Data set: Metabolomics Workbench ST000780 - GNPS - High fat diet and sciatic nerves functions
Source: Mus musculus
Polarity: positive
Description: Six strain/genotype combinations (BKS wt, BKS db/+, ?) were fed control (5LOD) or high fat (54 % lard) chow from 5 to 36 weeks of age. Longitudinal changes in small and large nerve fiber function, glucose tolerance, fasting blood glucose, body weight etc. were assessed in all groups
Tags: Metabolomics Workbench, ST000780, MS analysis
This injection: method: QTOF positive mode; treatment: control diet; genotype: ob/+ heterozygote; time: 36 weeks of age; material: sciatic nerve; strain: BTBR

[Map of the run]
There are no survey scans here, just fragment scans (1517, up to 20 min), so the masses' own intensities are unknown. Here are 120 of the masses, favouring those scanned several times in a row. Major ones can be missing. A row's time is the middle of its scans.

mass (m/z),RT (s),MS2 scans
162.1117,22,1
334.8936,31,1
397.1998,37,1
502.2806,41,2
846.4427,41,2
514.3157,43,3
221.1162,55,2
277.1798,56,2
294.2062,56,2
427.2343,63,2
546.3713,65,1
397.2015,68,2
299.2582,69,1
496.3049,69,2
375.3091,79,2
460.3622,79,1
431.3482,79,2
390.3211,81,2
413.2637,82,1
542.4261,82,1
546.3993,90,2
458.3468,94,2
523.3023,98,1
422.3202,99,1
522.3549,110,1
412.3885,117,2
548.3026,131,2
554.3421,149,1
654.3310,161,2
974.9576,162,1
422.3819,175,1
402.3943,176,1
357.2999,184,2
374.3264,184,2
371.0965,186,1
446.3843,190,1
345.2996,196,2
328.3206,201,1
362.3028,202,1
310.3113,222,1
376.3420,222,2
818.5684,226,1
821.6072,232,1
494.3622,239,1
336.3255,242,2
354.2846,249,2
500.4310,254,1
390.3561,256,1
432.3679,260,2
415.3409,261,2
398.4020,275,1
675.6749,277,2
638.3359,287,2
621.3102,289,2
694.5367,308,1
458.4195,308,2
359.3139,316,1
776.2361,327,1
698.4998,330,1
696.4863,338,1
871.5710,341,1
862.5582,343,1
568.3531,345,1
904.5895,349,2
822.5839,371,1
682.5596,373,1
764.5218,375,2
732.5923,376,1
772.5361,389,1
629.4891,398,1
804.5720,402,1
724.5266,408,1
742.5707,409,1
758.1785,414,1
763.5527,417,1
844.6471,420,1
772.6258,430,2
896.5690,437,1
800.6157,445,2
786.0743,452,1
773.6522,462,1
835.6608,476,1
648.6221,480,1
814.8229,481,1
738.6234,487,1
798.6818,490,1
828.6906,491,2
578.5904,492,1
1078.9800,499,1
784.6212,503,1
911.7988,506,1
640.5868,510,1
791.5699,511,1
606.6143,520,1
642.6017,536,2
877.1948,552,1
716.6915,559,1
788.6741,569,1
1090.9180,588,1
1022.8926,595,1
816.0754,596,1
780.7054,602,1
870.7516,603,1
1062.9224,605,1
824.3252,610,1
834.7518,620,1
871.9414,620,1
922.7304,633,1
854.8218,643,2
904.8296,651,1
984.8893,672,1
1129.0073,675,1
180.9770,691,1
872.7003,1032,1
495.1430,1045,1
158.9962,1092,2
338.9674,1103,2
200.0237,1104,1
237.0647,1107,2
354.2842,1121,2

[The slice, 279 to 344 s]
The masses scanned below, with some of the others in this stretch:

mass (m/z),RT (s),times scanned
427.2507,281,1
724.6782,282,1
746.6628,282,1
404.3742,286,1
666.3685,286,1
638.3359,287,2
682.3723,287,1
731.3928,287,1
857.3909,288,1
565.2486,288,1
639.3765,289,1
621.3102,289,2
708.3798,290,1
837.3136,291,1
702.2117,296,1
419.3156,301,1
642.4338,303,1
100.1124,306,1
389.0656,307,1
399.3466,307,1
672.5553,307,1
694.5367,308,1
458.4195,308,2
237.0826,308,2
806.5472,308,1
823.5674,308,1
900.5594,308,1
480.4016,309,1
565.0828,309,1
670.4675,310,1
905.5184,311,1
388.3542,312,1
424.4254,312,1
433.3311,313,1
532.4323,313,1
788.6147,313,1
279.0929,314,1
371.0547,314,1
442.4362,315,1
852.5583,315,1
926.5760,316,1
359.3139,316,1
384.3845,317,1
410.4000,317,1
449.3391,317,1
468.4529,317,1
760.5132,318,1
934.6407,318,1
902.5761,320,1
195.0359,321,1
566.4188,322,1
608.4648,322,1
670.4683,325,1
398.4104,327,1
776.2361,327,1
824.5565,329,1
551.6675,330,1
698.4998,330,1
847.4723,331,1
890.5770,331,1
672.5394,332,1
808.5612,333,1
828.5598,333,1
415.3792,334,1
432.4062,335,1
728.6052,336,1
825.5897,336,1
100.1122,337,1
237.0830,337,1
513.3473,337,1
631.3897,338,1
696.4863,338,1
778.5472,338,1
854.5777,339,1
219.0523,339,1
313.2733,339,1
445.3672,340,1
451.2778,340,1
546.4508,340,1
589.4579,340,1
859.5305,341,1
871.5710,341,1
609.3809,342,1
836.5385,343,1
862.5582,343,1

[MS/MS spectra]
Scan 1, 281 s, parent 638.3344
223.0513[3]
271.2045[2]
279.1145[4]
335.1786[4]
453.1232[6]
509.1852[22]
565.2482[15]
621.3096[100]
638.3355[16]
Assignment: Losses from the precursor: NH3 to 621.3096. Best ion formula, uncertain: C33H54NO7P2+. (p = 0.59).
Candidates for C33H50O7P2 [M+NH4]+, with the chance of each: CC(C)(C)c1ccc(OP2OCC3(CO2)COP(=O)(Oc2ccc(C(C)(C)C)cc2C(C)(C)C)OC3)c(C(C)(C)C)c1 0.39 | something else 0.61

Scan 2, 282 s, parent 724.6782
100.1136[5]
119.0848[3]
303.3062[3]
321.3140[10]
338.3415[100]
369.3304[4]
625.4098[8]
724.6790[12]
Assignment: Best ion formula, uncertain: C45H90NO5+. (p = 0.66)

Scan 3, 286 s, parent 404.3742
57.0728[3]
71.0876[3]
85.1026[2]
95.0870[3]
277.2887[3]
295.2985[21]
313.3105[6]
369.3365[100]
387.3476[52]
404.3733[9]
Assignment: Losses from the precursor: NH3 to 387.3476, H2O + NH3 to 369.3365. A weak lead: MG 20:0, C23H46O4, [M+NH4]+. (p = 0.52)

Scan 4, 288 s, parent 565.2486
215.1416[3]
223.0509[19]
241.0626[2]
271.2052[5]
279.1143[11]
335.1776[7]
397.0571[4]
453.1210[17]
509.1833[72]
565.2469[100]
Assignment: Best ion formula, uncertain: C29H43O7P2+. (p = 0.58)

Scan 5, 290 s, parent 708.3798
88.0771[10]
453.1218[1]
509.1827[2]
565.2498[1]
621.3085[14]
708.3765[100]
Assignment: By mass alone: 88.0771 C4H10NO+. Formula candidates: C33H58NO15+ 0.17. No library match.

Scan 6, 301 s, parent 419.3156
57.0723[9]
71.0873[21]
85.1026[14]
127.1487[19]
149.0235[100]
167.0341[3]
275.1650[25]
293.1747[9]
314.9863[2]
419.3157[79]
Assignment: Peaks explained: 293.1747 C17H25O4+, 275.1650 C17H23O3+, 149.0235 C8H5O3+, 127.1487 C9H19+, 85.1026 C6H13+. [M+H]+ of C26H42O4; probably Diisononyl phthalate, CC(C)CCCCCCOC(=O)c1ccccc1C(=O)OCCCCCCC(C)C or a near isomer. (p = 0.76) Likely class: Benzene and substituted derivatives.

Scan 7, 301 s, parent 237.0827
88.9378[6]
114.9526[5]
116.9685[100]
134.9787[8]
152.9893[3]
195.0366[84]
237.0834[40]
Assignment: Reads as inorganic or metal-containing ion. (p = 0.93)

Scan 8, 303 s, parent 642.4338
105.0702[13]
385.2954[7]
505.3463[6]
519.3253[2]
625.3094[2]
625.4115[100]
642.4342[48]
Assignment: Losses from the precursor: NH3 to 625.4115. Fragments: 625.4115 C38H57O7+, 105.0702 C8H9+. Best ion formula, uncertain: C38H60NO7+. (p = 0.51).
Candidates for C38H56O7 [M+NH4]+, with the chance of each: CCCCCCCCCCCCCCCC(=O)OCC(O)C1OC(c2ccc(C)cc2)OC2COC(c3ccc(C)cc3)OC21 (in silico) 0.10 | something else 0.90

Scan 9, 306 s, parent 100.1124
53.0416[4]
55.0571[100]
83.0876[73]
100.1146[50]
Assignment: The ion is C6H14N+.

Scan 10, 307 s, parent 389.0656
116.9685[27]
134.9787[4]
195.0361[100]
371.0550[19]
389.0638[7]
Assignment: The ion at 195.0361 would be the monomer if this is a proton-bound dimer. Losses from the precursor: H2O to 371.0550. Formula candidates: C13H18N4O6PS+ 0.10. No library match.

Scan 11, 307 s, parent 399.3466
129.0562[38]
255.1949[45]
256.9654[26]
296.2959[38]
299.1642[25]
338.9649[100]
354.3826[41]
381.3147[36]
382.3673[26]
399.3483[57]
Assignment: No formula scored well. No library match.

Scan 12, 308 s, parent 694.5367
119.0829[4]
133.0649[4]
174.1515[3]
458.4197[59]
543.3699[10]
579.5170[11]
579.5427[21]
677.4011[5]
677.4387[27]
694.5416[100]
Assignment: Best ion formula, uncertain: C37H77NO8P+. This scan alone may not settle the call. (p = 0.83)

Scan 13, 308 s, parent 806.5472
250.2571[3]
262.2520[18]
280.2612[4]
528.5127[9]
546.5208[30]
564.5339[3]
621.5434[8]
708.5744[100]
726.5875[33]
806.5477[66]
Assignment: Assigned ions: 726.5875 C42H80NO8+, 708.5744 C42H78NO7+, 621.5434 C39H73O5+, 528.5127 C36H66NO+, 262.2520 C18H32N+. A weak lead: SHexCer 36:2;O2, C42H79NO11S, [M+H]+. (p = 0.53)

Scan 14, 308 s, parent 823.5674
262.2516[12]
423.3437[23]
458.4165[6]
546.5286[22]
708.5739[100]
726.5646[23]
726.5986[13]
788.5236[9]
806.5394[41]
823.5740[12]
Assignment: Appears at about the same time as scan 13, and the two masses fit one molecule, C42H79NO11S, as [M+H]+ there and [M+NH4]+ here. Losses from the precursor: NH3 to 806.5394. A weak lead: SHexCer 36:2;O2, C42H79NO11S, [M+NH4]+. (p = 0.58)

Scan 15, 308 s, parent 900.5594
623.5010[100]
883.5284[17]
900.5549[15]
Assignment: C47H83NO13P+; most likely C47H79O13P as [M+NH4]+. No structure assigned. (p = 0.90)

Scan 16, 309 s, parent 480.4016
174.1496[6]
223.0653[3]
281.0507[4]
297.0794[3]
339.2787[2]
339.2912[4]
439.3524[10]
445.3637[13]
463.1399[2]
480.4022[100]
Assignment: Losses from the precursor: H2O + NH3 to 445.3637. Best ion formula, uncertain: C29H54NO4+. This scan alone may not settle the call.

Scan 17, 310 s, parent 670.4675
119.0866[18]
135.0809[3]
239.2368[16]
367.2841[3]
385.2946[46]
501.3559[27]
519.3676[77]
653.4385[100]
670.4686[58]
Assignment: Fragments: 653.4385 C40H61O7+, 519.3676 C31H51O6+, 501.3559 C31H49O5+, 385.2946 C22H41O5+. Best ion formula, uncertain: C40H64NO7+. (p = 0.62)

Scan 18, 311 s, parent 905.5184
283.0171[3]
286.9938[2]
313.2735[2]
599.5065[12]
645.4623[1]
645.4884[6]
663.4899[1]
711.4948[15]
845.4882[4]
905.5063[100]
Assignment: Comes out with scan 15, and the two masses fit one molecule, C47H79O13P, as [M+NH4]+ there and [M+Na]+ here. Probably PI 38:6, C47H79O13P, as [M+Na]+. This ion alone may not settle the call. (p = 0.81)

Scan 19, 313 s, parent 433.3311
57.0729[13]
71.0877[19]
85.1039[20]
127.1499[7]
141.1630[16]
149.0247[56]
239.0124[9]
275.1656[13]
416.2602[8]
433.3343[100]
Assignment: C27H45O4+; most likely C27H44O4 as [M+H]+. No structure assigned. This scan alone may not settle the call. (p = 0.91).
Candidates for C27H44O4 [M+H]+, with the chance of each: 2-O-decyl 1-O-nonyl benzene-1,2-dicarboxylate, CCCCCCCCCCOC(=O)c1ccccc1C(=O)OCCCCCCCCC 0.06 | C=CC(C)(C)OC(=O)C(C)C1CCC2C3C(O)CC4CC(O)CCC4(C)C3CCC12C 0.04 | something else 0.90

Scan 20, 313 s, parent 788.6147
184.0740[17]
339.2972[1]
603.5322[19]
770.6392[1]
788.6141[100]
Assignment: Fragment formulas: 603.5322 C39H71O4+, 184.0740 C5H15NO4P+. C44H87NO8P+; most likely C44H86NO8P as [M+H]+. No structure assigned. (p = 0.82)

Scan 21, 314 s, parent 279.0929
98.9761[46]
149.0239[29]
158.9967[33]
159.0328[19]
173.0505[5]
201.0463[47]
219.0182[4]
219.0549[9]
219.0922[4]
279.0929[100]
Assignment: Losses from the precursor: C6H6 to 201.0463. Triphenylphosphine oxide, O=P(c1ccccc1)(c1ccccc1)c1ccccc1 or a close isomer (C18H15OP, [M+H]+).

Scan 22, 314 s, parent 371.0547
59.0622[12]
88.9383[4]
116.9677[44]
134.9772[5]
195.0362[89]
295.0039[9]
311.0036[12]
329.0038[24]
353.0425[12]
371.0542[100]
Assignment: Reads as metal adduct ion. This scan alone may not settle the call. (p = 0.75)

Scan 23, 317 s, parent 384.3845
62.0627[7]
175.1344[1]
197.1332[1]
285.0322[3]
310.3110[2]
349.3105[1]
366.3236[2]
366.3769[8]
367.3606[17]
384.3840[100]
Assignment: Losses from the precursor: NH3 to 367.3606, H2O to 366.3769. [M+H]+ of C24H49NO2; a weak lead is NAE 22:0, CCCCCCCCCCCCCCCCCCCCCC(=O)NCCO or something close to it. (p = 0.67)

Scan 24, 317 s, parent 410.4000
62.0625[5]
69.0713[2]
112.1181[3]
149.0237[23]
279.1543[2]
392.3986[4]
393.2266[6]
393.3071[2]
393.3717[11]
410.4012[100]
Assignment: Best ion formula, uncertain: C26H52NO2+.

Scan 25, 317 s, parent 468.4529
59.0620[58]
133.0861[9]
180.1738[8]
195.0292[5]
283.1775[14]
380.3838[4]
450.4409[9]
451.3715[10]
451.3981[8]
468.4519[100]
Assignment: By mass alone: 59.0620 C2H7N2+. Formula candidates: C28H58N3O2+ 0.46. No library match.

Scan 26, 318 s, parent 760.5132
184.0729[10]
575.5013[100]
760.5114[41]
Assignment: Probably PS 34:2, C40H74NO10P, as [M+H]+. (p = 0.87)

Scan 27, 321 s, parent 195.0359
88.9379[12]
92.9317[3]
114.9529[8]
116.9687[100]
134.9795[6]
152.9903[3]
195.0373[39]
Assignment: Reads as inorganic or metal-containing ion. (p = 0.80)

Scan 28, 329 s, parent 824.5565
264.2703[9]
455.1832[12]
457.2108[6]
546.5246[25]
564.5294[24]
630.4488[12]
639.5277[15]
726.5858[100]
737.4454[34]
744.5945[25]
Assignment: C42H82NO12S+; most likely C42H81NO12S as [M+H]+. No structure assigned. (p = 0.80)

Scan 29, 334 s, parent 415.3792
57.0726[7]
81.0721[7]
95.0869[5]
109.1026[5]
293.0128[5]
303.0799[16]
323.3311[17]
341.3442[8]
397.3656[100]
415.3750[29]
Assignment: Peaks explained: 397.3656 C25H49O3+, 341.3442 C22H45O2+, 323.3311 C22H43O+. A weak lead: MG 22:0, C25H50O4, [M+H]+. (p = 0.62)

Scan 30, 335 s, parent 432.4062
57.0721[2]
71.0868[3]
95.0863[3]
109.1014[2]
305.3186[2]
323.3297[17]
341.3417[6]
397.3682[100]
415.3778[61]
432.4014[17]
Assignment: Elutes with scan 29, and the two masses fit one molecule, C25H50O4, as [M+H]+ there and [M+NH4]+ here. Losses from the precursor: H2O + NH3 to 397.3682. A weak lead: MG 22:0, C25H50O4, [M+NH4]+. (p = 0.66)

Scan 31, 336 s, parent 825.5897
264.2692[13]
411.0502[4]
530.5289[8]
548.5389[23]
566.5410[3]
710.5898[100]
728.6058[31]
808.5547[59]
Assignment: The ion is C42H85N2O11S+. (p = 0.92)

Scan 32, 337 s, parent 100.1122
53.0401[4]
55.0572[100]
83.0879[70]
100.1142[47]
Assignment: The ion is C6H14N+. This scan alone may not settle the call.

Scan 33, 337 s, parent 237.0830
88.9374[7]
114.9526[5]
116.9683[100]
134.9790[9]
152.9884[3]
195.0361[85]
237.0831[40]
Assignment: Reads as inorganic or metal-containing ion. (p = 0.93)

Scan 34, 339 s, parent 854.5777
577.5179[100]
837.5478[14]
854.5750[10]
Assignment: C43H85NO13P+; most likely C43H81O13P as [M+NH4]+. No structure assigned. (p = 1.00)

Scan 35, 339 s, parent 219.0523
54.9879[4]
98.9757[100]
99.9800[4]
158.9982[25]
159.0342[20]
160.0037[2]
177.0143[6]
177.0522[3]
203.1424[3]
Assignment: Reads as metal adduct ion. (p = 0.60)

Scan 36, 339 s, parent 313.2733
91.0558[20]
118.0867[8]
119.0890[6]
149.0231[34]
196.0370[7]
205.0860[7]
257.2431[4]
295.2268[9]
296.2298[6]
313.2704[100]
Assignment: No formula scored well. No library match.

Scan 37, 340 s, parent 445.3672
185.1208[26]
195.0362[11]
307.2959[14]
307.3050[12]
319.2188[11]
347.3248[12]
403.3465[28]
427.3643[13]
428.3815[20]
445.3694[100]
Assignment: The ion is C29H49O3+. This scan alone may not settle the call.

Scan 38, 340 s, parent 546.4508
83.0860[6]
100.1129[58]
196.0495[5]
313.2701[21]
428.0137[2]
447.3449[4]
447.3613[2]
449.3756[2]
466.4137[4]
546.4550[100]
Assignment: By mass alone: 100.1129 C6H14N+, 83.0860 C6H11+. No formula scored well. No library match.

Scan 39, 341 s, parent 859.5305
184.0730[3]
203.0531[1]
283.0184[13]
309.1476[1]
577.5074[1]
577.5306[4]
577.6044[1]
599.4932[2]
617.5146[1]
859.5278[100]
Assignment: Elutes with scan 34, and together they fit one molecule, C43H81O13P, as [M+NH4]+ there and [M+Na]+ here. The ion is then C43H81NaO13P+.

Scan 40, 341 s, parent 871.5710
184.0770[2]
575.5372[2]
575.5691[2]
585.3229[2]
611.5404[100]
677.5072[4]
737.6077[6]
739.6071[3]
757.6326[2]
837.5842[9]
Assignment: Probably PI O-38:5, C47H83O12P, as [M+H]+. (p = 0.81)

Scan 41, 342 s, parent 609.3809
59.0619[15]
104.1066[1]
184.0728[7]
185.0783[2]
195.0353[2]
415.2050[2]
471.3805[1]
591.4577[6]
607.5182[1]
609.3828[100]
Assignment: Best ion formula, uncertain: C36H54N2O4P+. This ion alone may not settle the call. (p = 0.86)

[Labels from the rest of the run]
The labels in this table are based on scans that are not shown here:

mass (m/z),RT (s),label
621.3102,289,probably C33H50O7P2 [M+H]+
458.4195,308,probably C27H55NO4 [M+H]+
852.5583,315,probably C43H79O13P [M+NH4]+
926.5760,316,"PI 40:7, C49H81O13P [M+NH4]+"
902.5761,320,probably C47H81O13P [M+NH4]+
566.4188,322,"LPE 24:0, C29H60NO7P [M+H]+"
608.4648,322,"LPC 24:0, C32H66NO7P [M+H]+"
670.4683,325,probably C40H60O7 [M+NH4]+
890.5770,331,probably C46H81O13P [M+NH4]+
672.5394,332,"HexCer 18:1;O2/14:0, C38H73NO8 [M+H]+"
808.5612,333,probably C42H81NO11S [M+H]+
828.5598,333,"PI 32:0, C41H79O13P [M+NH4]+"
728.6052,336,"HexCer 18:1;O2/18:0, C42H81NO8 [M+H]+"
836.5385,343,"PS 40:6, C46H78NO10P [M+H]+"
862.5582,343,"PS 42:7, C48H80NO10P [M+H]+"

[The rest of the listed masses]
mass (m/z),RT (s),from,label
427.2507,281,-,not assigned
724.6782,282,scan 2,tentatively C45H90NO5+
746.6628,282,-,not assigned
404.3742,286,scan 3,"tentatively MG 20:0, C23H46O4 [M+NH4]+"
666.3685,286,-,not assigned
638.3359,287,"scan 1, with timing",probably [M+NH4]+ of the molecule that gives 621.3102 (C33H50O7P2)
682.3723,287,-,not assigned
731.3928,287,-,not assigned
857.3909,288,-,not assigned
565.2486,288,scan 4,tentatively C29H43O7P2+
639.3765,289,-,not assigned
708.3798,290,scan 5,not assigned
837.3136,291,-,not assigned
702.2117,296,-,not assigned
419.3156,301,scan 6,"likely Diisononyl phthalate or an isomer, C26H42O4 [M+H]+, usually a lab contaminant"
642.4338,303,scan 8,tentatively C38H60NO7+
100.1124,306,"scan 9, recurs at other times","probably C6H14N+ (perhaps background, or a peak's tail)"
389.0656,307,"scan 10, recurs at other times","not assigned (perhaps background, or a peak's tail)"
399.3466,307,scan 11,not assigned
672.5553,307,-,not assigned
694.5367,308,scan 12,tentatively C37H77NO8P+
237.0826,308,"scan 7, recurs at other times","probably an inorganic or metal-containing ion (perhaps background, or a peak's tail)"
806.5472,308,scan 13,"tentatively SHexCer 36:2;O2, C42H79NO11S [M+H]+"
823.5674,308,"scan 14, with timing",probably [M+NH4]+ of the molecule that gives 806.5472 (tentatively SHexCer 36:2;O2)
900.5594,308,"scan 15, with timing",probably [M+NH4]+ of the molecule that gives 905.5184 (likely PI 38:6)
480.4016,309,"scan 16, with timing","tentatively C29H54NO4+, though it may just be [M+Na]+ of the molecule that gives 458.4195 (C27H55NO4)"
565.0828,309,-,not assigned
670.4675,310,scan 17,tentatively C40H64NO7+
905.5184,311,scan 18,"likely PI 38:6, C47H79O13P [M+Na]+"
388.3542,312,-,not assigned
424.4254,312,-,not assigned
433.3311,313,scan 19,probably C27H44O4 [M+H]+
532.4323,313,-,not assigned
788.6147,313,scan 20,probably C44H86NO8P [M+H]+
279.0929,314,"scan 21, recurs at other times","likely Triphenylphosphine oxide or an isomer, C18H15OP [M+H]+, usually a lab contaminant (perhaps background, or a peak's tail)"
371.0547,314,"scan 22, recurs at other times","probably a metal adduct ion (perhaps background, or a peak's tail)"
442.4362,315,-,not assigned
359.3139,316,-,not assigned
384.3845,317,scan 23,"tentatively NAE 22:0 or an isomer, C24H49NO2 [M+H]+"
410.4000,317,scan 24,tentatively C26H52NO2+
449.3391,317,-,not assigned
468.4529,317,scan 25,not assigned
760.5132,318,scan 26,"likely PS 34:2, C40H74NO10P [M+H]+"
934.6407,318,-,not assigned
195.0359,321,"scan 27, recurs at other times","probably an inorganic or metal-containing ion (perhaps background, or a peak's tail)"
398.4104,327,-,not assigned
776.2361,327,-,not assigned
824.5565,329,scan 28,probably C42H81NO12S [M+H]+
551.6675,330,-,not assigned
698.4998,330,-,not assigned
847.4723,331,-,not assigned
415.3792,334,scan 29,"tentatively MG 22:0, C25H50O4 [M+H]+"
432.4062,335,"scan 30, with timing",probably [M+NH4]+ of the molecule that gives 415.3792 (tentatively MG 22:0)
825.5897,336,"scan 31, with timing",probably [M+NH4]+ of the molecule that gives 808.5612 (C42H81NO11S)
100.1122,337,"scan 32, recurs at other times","probably C6H14N+ (perhaps background, or a peak's tail)"
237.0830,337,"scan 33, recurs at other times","probably an inorganic or metal-containing ion (perhaps background, or a peak's tail)"
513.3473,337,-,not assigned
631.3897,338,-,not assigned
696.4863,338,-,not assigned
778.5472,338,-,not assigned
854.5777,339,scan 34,probably C43H81O13P [M+NH4]+
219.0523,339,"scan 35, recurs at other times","probably a metal adduct ion (perhaps background, or a peak's tail)"
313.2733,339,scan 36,not assigned
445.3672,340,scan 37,probably C29H49O3+
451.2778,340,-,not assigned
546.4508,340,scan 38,not assigned
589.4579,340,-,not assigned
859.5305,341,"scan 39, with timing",probably [M+Na]+ of the molecule that gives 854.5777 (C43H81O13P)
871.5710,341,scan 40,"likely PI O-38:5, C47H83O12P [M+H]+"
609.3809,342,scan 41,tentatively C36H54N2O4P+

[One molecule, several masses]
- At 289 s, 2 masses probably come from one molecule, C33H50O7P2: 621.3102 [M+H]+ and 638.3359 [M+NH4]+.
- At 308 s, 2 masses probably come from one molecule, tentatively SHexCer 36:2;O2 (C42H79NO11S): 806.5472 [M+H]+ and 823.5674 [M+NH4]+.
- At 311 s, 2 masses probably come from one molecule, likely PI 38:6 (C47H79O13P): 905.5184 [M+Na]+ and 900.5594 [M+NH4]+.
- At 333 s, 2 masses probably come from one molecule, C42H81NO11S: 808.5612 [M+H]+ and 825.5897 [M+NH4]+.
- At 334 s, 2 masses probably come from one molecule, tentatively MG 22:0 (C25H50O4): 415.3792 [M+H]+ and 432.4062 [M+NH4]+.
- At 339 s, 2 masses probably come from one molecule, C43H81O13P: 854.5777 [M+NH4]+ and 859.5305 [M+Na]+.